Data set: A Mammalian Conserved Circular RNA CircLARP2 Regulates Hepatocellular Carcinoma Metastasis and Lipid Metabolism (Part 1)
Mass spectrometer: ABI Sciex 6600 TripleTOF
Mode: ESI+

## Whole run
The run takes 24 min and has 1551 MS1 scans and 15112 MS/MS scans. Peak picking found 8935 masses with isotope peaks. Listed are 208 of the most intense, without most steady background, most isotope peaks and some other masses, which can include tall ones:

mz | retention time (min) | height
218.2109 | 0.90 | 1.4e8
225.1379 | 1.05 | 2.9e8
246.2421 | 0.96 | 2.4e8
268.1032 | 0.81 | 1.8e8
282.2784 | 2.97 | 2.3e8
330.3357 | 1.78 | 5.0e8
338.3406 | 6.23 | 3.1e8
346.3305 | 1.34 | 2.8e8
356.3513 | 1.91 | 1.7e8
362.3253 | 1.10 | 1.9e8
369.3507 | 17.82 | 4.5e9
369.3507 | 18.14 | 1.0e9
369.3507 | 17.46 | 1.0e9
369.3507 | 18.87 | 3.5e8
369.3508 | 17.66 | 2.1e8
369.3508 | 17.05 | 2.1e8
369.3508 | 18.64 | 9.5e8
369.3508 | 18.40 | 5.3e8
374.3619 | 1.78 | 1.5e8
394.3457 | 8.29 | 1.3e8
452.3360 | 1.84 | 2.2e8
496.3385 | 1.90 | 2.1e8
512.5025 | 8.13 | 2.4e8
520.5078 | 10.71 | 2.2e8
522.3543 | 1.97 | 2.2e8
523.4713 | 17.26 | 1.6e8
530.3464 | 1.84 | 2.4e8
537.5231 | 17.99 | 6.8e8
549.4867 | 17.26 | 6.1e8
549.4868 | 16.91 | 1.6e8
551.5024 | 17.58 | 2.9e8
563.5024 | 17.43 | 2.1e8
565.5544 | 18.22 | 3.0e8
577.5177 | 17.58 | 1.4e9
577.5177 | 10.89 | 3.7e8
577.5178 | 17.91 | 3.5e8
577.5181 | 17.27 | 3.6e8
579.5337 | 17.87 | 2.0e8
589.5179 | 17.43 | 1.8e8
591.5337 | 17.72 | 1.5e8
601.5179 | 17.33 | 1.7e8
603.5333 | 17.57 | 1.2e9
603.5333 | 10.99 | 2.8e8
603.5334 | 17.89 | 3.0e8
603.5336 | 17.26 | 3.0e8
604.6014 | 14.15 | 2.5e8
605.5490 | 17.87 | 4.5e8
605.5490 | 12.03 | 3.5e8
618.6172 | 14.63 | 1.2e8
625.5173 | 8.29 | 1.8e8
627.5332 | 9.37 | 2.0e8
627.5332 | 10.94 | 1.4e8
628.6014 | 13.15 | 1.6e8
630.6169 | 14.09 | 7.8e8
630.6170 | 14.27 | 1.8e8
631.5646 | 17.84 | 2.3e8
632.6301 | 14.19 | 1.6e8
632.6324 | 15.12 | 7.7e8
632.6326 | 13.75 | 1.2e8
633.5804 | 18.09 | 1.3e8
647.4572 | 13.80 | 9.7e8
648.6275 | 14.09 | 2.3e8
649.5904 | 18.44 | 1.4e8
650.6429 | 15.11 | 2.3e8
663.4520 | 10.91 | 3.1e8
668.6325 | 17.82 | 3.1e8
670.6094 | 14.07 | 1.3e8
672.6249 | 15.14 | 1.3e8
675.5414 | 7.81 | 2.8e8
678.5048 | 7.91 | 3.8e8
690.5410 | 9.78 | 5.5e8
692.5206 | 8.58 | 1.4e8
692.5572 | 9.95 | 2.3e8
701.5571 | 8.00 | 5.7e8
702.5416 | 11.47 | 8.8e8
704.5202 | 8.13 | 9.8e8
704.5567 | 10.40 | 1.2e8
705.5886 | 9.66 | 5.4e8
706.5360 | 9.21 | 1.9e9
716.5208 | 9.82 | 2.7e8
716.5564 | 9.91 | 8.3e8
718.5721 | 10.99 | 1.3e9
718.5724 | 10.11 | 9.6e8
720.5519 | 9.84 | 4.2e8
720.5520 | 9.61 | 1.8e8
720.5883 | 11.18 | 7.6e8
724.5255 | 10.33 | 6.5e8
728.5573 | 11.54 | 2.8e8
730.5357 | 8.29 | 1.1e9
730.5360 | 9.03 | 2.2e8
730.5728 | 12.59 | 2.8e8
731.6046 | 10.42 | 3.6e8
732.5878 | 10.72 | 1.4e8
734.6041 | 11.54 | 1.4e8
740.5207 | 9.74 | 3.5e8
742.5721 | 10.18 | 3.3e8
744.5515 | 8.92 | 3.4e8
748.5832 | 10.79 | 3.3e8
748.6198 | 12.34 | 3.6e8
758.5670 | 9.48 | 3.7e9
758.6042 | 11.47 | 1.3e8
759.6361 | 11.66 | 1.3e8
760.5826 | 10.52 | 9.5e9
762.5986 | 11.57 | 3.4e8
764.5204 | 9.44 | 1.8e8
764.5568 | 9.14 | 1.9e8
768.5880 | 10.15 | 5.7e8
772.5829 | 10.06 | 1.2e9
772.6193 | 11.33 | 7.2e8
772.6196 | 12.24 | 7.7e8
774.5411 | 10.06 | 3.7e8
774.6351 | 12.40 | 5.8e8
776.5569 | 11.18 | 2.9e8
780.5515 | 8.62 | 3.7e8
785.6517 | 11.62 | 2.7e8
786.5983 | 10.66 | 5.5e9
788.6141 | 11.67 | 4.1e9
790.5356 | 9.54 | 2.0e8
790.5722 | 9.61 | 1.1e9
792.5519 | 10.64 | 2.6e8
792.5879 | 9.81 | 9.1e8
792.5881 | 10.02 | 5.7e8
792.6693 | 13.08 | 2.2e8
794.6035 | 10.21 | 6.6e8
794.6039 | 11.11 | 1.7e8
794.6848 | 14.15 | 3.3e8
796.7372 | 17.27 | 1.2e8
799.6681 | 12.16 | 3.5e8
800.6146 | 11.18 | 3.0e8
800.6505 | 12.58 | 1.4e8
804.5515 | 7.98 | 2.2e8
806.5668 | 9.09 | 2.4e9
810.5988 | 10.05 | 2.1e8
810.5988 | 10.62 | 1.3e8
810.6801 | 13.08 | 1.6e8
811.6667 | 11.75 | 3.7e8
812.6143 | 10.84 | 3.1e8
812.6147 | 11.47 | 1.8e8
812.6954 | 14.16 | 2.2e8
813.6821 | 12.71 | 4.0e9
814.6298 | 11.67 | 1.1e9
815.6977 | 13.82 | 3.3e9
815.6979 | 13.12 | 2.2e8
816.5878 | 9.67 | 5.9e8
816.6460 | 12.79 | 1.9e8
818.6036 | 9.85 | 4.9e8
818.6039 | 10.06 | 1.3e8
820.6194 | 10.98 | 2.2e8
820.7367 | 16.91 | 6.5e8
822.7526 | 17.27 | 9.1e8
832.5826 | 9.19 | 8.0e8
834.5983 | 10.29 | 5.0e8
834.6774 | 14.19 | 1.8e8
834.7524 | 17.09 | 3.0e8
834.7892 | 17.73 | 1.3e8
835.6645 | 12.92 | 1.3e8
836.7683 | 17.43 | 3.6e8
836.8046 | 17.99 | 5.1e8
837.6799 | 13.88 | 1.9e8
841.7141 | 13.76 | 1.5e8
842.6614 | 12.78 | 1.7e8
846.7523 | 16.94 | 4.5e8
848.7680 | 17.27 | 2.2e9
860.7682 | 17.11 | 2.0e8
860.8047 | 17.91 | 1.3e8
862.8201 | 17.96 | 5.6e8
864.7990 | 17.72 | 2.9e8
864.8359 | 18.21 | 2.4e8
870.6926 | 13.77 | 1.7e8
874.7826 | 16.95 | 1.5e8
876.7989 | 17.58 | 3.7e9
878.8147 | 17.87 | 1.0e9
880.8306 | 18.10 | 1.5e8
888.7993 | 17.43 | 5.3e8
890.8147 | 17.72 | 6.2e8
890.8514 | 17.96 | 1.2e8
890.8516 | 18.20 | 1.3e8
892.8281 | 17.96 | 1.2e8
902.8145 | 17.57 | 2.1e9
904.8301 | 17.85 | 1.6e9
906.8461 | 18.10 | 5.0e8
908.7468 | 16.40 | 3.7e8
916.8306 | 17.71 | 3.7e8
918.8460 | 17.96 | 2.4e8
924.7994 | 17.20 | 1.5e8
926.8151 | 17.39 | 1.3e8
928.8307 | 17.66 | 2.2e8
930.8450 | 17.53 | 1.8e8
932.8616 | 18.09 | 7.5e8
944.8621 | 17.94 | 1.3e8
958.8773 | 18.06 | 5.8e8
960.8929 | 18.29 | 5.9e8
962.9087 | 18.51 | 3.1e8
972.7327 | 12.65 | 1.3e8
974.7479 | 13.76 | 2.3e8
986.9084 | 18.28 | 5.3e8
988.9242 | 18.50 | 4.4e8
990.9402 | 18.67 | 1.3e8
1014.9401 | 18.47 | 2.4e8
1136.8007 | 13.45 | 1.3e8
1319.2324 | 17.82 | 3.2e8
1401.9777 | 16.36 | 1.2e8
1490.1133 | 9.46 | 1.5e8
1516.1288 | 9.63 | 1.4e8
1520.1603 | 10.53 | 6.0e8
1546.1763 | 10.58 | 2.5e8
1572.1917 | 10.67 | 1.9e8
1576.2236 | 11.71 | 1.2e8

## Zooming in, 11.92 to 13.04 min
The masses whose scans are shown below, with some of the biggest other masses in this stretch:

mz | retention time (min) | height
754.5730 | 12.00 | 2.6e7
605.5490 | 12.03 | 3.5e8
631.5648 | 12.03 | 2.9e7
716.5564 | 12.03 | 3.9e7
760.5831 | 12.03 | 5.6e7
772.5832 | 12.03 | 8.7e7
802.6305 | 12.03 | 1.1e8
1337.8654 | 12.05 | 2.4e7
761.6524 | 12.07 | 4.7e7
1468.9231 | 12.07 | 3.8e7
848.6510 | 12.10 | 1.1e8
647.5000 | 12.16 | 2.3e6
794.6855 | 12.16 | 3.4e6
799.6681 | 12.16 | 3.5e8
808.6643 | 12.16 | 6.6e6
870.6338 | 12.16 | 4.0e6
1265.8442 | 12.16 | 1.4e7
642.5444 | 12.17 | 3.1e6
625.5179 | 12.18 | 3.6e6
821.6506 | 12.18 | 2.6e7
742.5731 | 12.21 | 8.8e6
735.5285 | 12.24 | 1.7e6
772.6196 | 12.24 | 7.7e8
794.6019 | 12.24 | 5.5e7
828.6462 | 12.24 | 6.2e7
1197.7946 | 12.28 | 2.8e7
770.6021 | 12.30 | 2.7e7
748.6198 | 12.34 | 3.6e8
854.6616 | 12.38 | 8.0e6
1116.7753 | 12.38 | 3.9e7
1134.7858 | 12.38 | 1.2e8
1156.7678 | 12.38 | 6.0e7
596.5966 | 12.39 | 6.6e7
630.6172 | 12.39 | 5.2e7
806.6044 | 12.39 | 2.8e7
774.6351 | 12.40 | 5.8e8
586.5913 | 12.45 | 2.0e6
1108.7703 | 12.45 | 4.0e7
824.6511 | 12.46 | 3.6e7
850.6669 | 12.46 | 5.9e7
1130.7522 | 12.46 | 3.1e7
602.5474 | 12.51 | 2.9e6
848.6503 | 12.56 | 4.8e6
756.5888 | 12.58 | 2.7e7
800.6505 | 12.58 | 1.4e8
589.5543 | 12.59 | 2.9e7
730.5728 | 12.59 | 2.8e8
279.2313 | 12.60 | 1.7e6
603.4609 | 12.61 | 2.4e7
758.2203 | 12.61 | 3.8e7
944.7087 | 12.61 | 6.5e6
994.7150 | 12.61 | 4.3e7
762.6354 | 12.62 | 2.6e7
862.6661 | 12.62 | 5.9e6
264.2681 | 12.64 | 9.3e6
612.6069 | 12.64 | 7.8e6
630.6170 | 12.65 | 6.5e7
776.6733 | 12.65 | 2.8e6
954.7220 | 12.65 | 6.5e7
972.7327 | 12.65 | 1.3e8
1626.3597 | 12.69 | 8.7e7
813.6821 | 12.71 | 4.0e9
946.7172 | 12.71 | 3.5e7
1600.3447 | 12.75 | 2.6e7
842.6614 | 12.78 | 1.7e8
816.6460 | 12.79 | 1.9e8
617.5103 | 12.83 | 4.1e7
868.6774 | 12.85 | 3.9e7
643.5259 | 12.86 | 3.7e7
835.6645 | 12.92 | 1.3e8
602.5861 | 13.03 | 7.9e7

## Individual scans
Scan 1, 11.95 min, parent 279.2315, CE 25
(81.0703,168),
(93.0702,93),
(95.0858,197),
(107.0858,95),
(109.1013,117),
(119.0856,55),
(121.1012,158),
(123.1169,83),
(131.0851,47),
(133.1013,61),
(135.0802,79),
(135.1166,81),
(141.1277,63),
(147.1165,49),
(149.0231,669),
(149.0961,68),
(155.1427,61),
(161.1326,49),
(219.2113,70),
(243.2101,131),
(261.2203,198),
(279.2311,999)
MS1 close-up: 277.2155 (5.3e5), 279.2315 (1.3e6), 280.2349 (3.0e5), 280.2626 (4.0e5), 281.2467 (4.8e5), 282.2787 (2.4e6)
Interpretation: Composition C18H31O2+; not identified further. Likely class: Fatty Acyls.
Peaks:
- 279.2311: C18H31O2+ (precursor)
- 243.2101: C18H27+
- 219.2113: C16H27+
- 161.1326: C12H17+
- 155.1427: C10H19O+
- 149.0961: C10H13O+
- 147.1165: C11H15+
- 141.1277: C9H17O+
- 135.1166: C10H15+
- 135.0802: C9H11O+
- 133.1013: C10H13+
- 131.0851: C10H11+
- 123.1169: C9H15+
- 121.1012: C9H13+
- 119.0856: C9H11+
- 109.1013: C8H13+
- 107.0858: C8H11+
- 95.0858: C7H11+
- 93.0702: C7H9+
- 81.0703: C6H9+

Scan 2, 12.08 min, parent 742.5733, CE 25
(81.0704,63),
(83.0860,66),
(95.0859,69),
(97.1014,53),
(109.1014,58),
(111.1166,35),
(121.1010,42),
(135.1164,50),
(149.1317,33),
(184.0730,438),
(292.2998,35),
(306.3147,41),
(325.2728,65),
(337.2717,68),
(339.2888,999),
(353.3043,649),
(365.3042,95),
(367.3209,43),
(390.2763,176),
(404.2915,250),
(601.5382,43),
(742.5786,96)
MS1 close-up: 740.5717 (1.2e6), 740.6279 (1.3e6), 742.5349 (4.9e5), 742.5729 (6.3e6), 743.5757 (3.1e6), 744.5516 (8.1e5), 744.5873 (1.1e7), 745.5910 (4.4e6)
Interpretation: Tentative composition C42H81NO7P+.
Peaks:
- 742.5786: C42H81NO7P+ (precursor)
- 404.2915: C21H43NO4P+
- 390.2763: C20H41NO4P+
- 367.3209: C23H43O3+
- 365.3042: C23H41O3+
- 353.3043: C22H41O3+
- 339.2888: C21H39O3+
- 184.0730: C5H15NO4P+
- 135.1164: C10H15+
- 121.1010: C9H13+
- 109.1014: C8H13+
- 97.1014: C7H13+
- 95.0859: C7H11+
- 83.0860: C6H11+
- 81.0704: C6H9+

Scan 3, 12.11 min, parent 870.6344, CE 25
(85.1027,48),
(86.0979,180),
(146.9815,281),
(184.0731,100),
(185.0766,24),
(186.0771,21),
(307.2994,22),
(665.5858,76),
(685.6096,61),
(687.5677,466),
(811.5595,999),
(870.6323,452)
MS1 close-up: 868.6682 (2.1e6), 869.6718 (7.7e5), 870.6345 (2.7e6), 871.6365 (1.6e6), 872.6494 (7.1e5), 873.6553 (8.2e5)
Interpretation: Likely the lipid PC O-42:6 (C50H90NO7P, [M+Na]+). This ion alone may not settle the call.
Peaks:
- 870.6323: C50H90NNaO7P+ (precursor)
- 811.5595: C47H81NaO7P+
- 685.6096: C43H82NaO4+
- 146.9815: C2H5NaO4P+

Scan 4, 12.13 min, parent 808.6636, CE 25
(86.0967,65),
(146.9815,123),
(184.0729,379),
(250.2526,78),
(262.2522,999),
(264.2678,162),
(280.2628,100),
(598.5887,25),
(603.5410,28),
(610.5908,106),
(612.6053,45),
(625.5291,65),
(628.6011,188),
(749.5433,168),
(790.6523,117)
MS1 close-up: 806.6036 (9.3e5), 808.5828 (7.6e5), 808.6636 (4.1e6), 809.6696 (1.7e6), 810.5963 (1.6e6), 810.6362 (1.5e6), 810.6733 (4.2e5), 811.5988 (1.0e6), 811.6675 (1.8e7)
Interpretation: Losses from the precursor: C6H12O6 to 628.6011. Fragments with one fitting formula: 86.0967 C5H12N+.

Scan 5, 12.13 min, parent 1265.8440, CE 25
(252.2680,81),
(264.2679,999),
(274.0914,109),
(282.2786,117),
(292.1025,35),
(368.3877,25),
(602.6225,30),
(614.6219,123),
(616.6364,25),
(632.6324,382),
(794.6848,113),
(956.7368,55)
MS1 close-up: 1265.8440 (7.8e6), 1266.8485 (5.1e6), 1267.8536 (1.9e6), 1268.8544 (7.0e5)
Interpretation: Tentatively GM3 d18:1/24:0, CCCCCCCCCCCCCC=CC(O)C(COC1OC(CO)C(OC2OC(CO)C(O)C(OC3(C(=O)O)CC(O)C(NC(C)=O)C(C(O)C(O)CO)O3)C2O)C(O)C1O)NC(=O)CCCCCCCCCCCCCCCCCCCCCCC or a related isomer (C65H120N2O21, [M+H]+). Likely class: Sphingolipids.
Peaks:
- 794.6848: C48H92NO7+
- 282.2786: C18H36NO+
- 274.0914: C11H16NO7+
- 264.2679: C18H34N+
- 252.2680: C17H34N+

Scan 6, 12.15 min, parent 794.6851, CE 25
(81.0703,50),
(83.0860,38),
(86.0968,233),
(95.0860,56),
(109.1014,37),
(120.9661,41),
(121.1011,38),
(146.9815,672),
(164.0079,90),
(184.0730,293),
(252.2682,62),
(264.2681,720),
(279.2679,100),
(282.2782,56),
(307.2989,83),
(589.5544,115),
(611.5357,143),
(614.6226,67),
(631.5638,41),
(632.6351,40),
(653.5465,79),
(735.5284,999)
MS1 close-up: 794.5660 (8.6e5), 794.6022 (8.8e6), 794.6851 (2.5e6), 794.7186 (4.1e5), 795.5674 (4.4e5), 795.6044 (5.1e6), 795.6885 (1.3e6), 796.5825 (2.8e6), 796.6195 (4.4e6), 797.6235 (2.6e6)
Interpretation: Appears at about the same time as scan 5, whose fragments include this mass, so it may be a piece formed before the scan. Without that clue: Fragments with one fitting formula: 95.0860 C7H11+, 86.0968 C5H12N+. The spectrum may be mixed.

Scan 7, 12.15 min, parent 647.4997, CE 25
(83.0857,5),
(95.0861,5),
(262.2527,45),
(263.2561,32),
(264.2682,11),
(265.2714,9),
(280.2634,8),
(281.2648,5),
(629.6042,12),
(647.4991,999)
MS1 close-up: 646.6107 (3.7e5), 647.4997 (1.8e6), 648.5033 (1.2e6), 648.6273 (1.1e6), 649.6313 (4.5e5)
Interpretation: Composition C41H68NaO4+; not identified further. This ion alone may not settle the call.

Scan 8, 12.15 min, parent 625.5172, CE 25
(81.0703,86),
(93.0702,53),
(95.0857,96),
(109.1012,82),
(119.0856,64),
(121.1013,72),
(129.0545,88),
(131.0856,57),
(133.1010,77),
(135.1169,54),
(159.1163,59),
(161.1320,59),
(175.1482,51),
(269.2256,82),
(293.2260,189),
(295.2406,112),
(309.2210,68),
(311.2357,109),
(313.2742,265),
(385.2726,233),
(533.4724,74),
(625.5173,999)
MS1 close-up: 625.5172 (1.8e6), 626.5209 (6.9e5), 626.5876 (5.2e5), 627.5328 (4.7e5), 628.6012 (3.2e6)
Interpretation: Tentative composition C41H69O4+.
Peaks:
- 625.5173: C41H69O4+ (precursor)
- 533.4724: C38H61O+
- 313.2742: C19H37O3+
- 309.2210: C22H29O+
- 293.2260: C22H29+
- 175.1482: C13H19+
- 161.1320: C12H17+
- 159.1163: C12H15+
- 135.1169: C10H15+
- 133.1010: C10H13+
- 131.0856: C10H11+
- 129.0545: C6H9O3+
- 121.1013: C9H13+
- 119.0856: C9H11+
- 109.1012: C8H13+
- 95.0857: C7H11+
- 93.0702: C7H9+
- 81.0703: C6H9+

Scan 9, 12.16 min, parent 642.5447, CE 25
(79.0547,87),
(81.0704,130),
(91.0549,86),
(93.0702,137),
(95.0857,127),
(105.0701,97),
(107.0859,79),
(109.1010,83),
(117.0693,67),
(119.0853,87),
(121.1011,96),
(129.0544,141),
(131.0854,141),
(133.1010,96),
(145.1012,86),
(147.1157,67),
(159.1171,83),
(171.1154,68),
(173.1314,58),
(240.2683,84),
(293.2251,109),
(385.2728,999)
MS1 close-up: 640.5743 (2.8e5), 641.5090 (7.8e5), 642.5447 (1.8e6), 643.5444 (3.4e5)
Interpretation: Tentative composition C41H72NO4+.
Peaks:
- 385.2728: C25H37O3+
- 240.2683: C16H34N+
- 159.1171: C12H15+
- 145.1012: C11H13+
- 133.1010: C10H13+
- 131.0854: C10H11+
- 129.0544: C6H9O3+
- 121.1011: C9H13+
- 119.0853: C9H11+
- 117.0693: C9H9+
- 109.1010: C8H13+
- 107.0859: C8H11+
- 105.0701: C8H9+
- 95.0857: C7H11+
- 93.0702: C7H9+
- 91.0549: C7H7+
- 81.0704: C6H9+
- 79.0547: C6H7+

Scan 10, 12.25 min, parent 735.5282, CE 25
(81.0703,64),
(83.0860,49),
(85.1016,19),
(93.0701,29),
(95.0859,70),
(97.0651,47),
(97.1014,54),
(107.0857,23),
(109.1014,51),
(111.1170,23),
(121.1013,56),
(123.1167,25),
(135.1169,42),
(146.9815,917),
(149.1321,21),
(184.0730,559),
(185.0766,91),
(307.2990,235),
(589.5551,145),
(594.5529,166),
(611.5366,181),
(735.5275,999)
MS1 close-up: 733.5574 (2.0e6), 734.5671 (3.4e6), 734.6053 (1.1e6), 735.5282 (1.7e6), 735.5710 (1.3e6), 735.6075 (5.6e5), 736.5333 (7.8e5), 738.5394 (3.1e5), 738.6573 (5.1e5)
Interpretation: Fragments with one fitting formula: 121.1013 C9H13+, 109.1014 C8H13+, 97.1014 C7H13+, 97.0651 C6H9O+, 95.0859 C7H11+, 83.0860 C6H11+, 81.0703 C6H9+. The spectrum may be mixed.

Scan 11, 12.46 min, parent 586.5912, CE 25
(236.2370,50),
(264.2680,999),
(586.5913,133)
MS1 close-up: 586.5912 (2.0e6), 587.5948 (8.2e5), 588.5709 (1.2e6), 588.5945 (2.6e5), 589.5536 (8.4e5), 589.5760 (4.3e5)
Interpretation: C40H76NO+; most likely C40H79NO3 as [M+H-2H2O]+. No structure assigned.
Peaks:
- 586.5913: C40H76NO+ (precursor)
- 264.2680: C18H34N+
- 236.2370: C16H30N+

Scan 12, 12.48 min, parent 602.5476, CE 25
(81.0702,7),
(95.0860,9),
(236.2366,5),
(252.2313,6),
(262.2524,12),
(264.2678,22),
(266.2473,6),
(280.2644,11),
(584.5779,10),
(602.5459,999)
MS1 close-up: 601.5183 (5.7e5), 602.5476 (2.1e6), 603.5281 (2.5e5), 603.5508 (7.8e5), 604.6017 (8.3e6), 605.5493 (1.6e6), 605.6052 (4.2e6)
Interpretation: Composition C37H73NNaO3+; not identified further. This ion alone may not settle the call.
Peaks:
- 602.5459: C37H73NNaO3+ (precursor)
- 280.2644: C18H34NO+
- 266.2473: C17H32NO+
- 262.2524: C18H32N+
- 236.2366: C16H30N+
- 95.0860: C7H11+
- 81.0702: C6H9+

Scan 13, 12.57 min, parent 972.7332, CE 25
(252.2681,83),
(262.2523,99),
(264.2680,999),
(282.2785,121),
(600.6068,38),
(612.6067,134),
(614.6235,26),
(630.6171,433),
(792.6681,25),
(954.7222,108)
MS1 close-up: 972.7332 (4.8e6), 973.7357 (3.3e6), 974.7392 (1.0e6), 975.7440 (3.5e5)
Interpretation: Lipid Hex2Cer 42:2;O2 (C54H101NO13, [M+H]+); chains and positions are not fixed.
Peaks:
- 954.7222: C54H100NO12+
- 630.6171: C42H80NO2+
- 612.6067: C42H78NO+
- 282.2785: C18H36NO+
- 264.2680: C18H34N+
- 262.2523: C18H32N+
- 252.2681: C17H34N+

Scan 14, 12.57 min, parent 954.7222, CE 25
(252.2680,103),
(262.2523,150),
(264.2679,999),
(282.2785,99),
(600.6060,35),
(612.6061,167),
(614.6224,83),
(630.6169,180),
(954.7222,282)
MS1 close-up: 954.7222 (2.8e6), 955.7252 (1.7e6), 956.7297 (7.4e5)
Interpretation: Comes out with scan 13, and the two masses fit one molecule, C54H101NO13, as [M+H]+ there and [M+H-H2O]+ here. A weak lead: Hex2Cer 42:2;O2, C54H101NO13, [M+H-H2O]+.
Peaks:
- 954.7222: C54H100NO12+ (precursor)
- 630.6169: C42H80NO2+
- 614.6224: C42H80NO+
- 282.2785: C18H36NO+
- 264.2679: C18H34N+
- 262.2523: C18H32N+
- 252.2680: C17H34N+

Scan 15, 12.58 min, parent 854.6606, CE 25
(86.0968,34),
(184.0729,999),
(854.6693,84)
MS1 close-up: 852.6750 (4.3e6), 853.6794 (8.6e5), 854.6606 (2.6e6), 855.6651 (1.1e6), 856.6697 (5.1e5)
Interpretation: Tentative composition C49H93NO8P+.
Peaks:
- 854.6693: C49H93NO8P+ (precursor)
- 184.0729: C5H15NO4P+

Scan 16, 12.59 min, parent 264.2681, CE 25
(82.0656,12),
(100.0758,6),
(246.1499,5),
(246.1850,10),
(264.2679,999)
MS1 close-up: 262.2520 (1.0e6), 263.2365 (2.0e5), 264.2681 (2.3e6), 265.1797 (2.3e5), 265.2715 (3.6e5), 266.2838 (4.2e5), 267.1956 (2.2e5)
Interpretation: Tentative composition C18H34N+. May be an in-source fragment.

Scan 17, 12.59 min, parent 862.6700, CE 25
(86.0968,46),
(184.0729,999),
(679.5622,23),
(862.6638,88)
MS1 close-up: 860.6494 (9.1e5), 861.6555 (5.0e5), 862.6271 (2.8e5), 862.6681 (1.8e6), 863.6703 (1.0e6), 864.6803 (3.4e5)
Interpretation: Tentative composition C51H93NO7P+. Likely class: Glycerophospholipids.
Peaks:
- 862.6638: C51H93NO7P+ (precursor)
- 184.0729: C5H15NO4P+
- 86.0968: C5H12N+

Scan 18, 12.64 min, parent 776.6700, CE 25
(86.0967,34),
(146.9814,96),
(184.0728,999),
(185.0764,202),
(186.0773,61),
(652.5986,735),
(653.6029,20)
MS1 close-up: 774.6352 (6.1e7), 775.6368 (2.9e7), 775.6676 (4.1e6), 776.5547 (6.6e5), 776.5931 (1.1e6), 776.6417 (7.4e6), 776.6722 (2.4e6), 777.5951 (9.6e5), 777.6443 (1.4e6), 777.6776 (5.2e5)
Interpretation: Lipid SM 39:0;O2 (C44H91N2O6P, [M+H]+); chains and positions are not fixed. What was isolated is the M+1 isotope of that ion. The spectrum may be mixed.

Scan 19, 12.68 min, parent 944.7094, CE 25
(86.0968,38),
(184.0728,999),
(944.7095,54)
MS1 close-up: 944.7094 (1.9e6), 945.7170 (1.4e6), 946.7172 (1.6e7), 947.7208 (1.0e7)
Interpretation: C56H99NO8P+; most likely C56H98NO8P as [M+H]+. No structure assigned. Likely class: Glycerophospholipids.
Peaks:
- 944.7095: C56H99NO8P+ (precursor)
- 184.0728: C5H15NO4P+

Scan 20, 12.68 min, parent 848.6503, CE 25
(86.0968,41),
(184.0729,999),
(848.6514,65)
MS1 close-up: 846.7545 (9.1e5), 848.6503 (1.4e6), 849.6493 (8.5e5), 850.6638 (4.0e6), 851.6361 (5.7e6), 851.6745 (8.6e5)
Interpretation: Tentative composition C48H92NNaO7P+. Likely class: Glycerophospholipids. This ion alone may not settle the call.
Peaks:
- 848.6514: C48H92NNaO7P+ (precursor)
- 86.0968: C5H12N+

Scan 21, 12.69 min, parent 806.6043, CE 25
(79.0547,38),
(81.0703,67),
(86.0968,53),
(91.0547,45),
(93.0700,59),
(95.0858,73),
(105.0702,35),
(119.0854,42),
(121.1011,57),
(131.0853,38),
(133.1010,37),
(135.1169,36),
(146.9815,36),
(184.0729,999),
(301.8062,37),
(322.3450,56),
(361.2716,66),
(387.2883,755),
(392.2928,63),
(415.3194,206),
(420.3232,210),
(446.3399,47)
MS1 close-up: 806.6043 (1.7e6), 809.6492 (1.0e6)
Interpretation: Tentative composition C47H85NO7P+.
Peaks:
- 446.3399: C24H49NO4P+
- 420.3232: C22H47NO4P+
- 392.2928: C20H43NO4P+
- 184.0729: C5H15NO4P+
- 121.1011: C9H13+
- 119.0854: C9H11+
- 95.0858: C7H11+
- 93.0700: C7H9+
- 91.0547: C7H7+
- 86.0968: C5H12N+
- 81.0703: C6H9+

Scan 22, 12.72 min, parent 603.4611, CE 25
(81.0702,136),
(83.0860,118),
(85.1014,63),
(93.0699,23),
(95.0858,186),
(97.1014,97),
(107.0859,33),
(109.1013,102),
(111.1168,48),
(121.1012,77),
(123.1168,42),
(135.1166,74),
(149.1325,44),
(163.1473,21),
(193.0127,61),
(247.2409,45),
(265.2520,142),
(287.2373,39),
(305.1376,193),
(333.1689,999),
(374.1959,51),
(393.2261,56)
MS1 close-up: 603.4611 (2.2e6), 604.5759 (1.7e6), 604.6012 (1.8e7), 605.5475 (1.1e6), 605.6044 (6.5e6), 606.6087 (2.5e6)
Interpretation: C37H63O6+; most likely C37H62O6 as [M+H]+. No structure assigned.
Possible structures for C37H62O6 [M+H]+ (probability):
- 1-O,2-O-didecyl 4-O-octyl benzene-1,2,4-tricarboxylate, CCCCCCCCCCOC(=O)c1ccc(C(=O)OCCCCCCCC)cc1C(=O)OCCCCCCCCCC 18%
- 2-O,4-O-didecyl 1-O-octyl benzene-1,2,4-tricarboxylate, CCCCCCCCCCOC(=O)c1ccc(C(=O)OCCCCCCCC)c(C(=O)OCCCCCCCCCC)c1 9%
- 1-O,4-O-didecyl 2-O-octyl benzene-1,2,4-tricarboxylate, CCCCCCCCCCOC(=O)c1ccc(C(=O)OCCCCCCCCCC)c(C(=O)OCCCCCCCC)c1 9%
- none of these 64%
Peaks:
- 393.2261: C22H33O6+
- 333.1689: C19H25O5+
- 305.1376: C17H21O5+
- 265.2520: C18H33O+
- 193.0127: C9H5O5+
- 149.1325: C11H17+
- 135.1166: C10H15+
- 123.1168: C9H15+
- 121.1012: C9H13+
- 111.1168: C8H15+
- 109.1013: C8H13+
- 97.1014: C7H13+
- 95.0858: C7H11+
- 85.1014: C6H13+
- 83.0860: C6H11+
- 81.0702: C6H9+

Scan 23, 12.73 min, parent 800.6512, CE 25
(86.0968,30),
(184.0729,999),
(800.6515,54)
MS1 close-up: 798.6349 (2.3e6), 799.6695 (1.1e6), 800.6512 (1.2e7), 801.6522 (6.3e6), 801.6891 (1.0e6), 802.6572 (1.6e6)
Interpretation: C46H91NO7P+; most likely C46H90NO7P as [M+H]+. No structure assigned. Likely class: Glycerophospholipids.
Peaks:
- 800.6515: C46H91NO7P+ (precursor)
- 184.0729: C5H15NO4P+

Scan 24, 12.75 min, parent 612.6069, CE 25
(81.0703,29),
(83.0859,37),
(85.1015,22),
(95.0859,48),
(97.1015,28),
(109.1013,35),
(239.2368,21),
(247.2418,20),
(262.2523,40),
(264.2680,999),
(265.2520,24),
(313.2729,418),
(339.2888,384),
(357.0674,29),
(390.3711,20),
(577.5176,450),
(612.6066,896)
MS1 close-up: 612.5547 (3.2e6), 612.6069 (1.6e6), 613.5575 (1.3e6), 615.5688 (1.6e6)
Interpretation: Comes out with scan 13, which has this ion among its fragments, so it may be a piece broken off in the ion source. Going by this scan only: Tentative composition C42H78NO+. This ion alone may not settle the call. The spectrum may be mixed.

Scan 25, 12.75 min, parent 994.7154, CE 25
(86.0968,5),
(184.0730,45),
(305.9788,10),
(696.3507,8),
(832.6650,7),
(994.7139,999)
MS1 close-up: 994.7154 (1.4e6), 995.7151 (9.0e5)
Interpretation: Losses from the precursor: C6H10O5 to 832.6650. Fragments with one fitting formula: 86.0968 C5H12N+.

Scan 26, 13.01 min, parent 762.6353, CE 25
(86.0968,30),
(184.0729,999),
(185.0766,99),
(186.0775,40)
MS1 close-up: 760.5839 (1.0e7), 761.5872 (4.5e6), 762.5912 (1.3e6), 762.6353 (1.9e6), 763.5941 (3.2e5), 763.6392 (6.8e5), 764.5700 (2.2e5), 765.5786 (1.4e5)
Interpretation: Lipid: PC O-35:0 (C43H88NO7P, [M+H]+). Only the total of carbons and double bonds is known.
Peaks:
- 184.0729: C5H15NO4P+

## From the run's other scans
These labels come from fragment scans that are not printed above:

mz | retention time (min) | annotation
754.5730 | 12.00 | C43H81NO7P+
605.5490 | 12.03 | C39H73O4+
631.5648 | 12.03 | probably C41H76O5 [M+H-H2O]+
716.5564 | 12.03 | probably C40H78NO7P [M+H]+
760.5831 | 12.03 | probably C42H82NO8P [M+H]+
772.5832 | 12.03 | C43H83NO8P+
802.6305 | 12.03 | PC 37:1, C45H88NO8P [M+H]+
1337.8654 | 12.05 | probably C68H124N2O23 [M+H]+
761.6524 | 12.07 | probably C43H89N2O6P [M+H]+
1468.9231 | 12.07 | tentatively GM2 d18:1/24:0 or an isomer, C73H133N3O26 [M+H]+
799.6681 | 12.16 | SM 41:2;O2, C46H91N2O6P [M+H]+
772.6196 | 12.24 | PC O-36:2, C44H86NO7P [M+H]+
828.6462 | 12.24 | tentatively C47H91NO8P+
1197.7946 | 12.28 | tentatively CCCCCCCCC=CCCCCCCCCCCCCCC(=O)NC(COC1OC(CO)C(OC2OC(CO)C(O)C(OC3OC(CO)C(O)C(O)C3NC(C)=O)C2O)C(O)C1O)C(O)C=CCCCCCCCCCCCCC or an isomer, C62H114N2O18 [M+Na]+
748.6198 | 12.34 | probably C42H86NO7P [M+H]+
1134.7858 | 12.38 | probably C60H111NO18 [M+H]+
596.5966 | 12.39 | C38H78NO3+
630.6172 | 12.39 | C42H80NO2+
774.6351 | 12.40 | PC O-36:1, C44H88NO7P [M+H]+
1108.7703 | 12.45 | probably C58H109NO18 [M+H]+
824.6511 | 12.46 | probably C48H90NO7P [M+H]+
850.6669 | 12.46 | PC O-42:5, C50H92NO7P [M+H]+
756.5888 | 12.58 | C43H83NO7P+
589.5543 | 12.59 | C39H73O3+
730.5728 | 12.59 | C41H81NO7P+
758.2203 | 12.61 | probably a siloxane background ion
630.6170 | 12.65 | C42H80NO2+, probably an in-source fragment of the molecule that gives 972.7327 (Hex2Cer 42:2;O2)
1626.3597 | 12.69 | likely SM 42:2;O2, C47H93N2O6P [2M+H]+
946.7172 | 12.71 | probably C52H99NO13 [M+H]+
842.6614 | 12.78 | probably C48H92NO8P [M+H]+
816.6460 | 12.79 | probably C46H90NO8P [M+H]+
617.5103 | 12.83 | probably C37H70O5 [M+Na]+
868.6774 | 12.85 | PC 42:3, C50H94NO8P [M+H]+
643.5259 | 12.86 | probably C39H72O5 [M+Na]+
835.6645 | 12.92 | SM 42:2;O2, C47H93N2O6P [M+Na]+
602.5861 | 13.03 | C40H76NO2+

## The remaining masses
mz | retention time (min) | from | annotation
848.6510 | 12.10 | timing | probably [M+H]+ of the molecule that gives 870.6338 (likely PC O-42:6)
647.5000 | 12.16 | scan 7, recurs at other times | probably C41H68NaO4+ (perhaps background, or a peak's tail)
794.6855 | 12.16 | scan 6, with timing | probably an in-source fragment of the molecule that gives 1265.8442 (tentatively GM3 d18:1/24:0 or an isomer)
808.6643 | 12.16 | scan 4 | unlabelled
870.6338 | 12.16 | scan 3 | likely PC O-42:6, C50H90NO7P [M+Na]+
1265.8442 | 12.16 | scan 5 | tentatively GM3 d18:1/24:0 or an isomer, C65H120N2O21 [M+H]+
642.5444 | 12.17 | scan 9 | tentatively C41H72NO4+
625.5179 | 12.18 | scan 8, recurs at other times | tentatively C41H69O4+ (perhaps background, or a peak's tail)
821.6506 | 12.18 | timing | probably [M+Na]+ of the molecule that gives 799.6681 (SM 41:2;O2)
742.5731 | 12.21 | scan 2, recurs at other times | tentatively C42H81NO7P+ (perhaps background, or a peak's tail)
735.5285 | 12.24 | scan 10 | unlabelled
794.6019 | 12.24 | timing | probably [M+Na]+ of the molecule that gives 772.6196 (PC O-36:2)
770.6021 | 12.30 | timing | probably [M+Na]+ of the molecule that gives 748.6198 (C42H86NO7P)
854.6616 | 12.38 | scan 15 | tentatively C49H93NO8P+
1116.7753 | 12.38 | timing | probably [M+H-H2O]+ of the molecule that gives 1134.7858 (C60H111NO18)
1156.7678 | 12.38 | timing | probably [M+Na]+ of the molecule that gives 1134.7858 (C60H111NO18)
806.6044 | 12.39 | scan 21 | tentatively C47H85NO7P+
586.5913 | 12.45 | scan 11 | probably C40H79NO3 [M+H-2H2O]+
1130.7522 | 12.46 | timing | probably [M+Na]+ of the molecule that gives 1108.7703 (C58H109NO18)
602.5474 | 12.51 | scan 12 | probably C37H73NNaO3+
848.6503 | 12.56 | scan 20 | tentatively C48H92NNaO7P+
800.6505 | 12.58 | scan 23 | probably C46H90NO7P [M+H]+
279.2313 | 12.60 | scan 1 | C18H31O2+
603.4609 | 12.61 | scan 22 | probably C37H62O6 [M+H]+
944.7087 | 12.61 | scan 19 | probably C56H98NO8P [M+H]+
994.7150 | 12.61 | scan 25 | unlabelled
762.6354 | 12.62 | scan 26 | PC O-35:0, C43H88NO7P [M+H]+
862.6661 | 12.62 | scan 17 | tentatively C51H93NO7P+
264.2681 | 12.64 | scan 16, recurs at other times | tentatively C18H34N+ (perhaps background, or a peak's tail)
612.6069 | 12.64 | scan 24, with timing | C42H78NO+, probably an in-source fragment of the molecule that gives 972.7327 (Hex2Cer 42:2;O2)
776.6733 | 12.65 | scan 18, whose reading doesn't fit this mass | unlabelled
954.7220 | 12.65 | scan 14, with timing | probably [M+H-H2O]+ of the molecule that gives 972.7327 (Hex2Cer 42:2;O2)
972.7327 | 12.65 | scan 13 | Hex2Cer 42:2;O2, C54H101NO13 [M+H]+
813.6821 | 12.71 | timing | probably [M+H]+ of the molecule that gives 1626.3597 (likely SM 42:2;O2)
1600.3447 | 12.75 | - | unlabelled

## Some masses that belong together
- At 12.16 min, 2 masses probably come from one molecule, likely PC O-42:6 (C50H90NO7P): 870.6338 [M+Na]+ and 848.6510 [M+H]+.
- At 12.16 min, 2 masses probably come from one molecule, SM 41:2;O2 (C46H91N2O6P): 799.6681 [M+H]+ and 821.6506 [M+Na]+.
- At 12.16 min, 2 masses probably come from one molecule, tentatively GM3 d18:1/24:0 or an isomer (C65H120N2O21): 1265.8442 [M+H]+ and 794.6855 fragment.
- At 12.24 min, 2 masses probably come from one molecule, PC O-36:2 (C44H86NO7P): 772.6196 [M+H]+ and 794.6019 [M+Na]+.
- At 12.34 min, 2 masses probably come from one molecule, C42H86NO7P: 748.6198 [M+H]+ and 770.6021 [M+Na]+.
- At 12.38 min, 3 masses probably come from one molecule, C60H111NO18: 1134.7858 [M+H]+, 1156.7678 [M+Na]+ and 1116.7753 [M+H-H2O]+.
- At 12.45 min, 2 masses probably come from one molecule, C58H109NO18: 1108.7703 [M+H]+ and 1130.7522 [M+Na]+.
- At 12.65 min, 4 masses probably come from one molecule, Hex2Cer 42:2;O2 (C54H101NO13): 972.7327 [M+H]+, 954.7220 [M+H-H2O]+, 612.6069 fragment and 630.6170 fragment.
- At 12.69 min, 2 masses probably come from one molecule, likely SM 42:2;O2 (C47H93N2O6P): 1626.3597 [2M+H]+ and 813.6821 [M+H]+.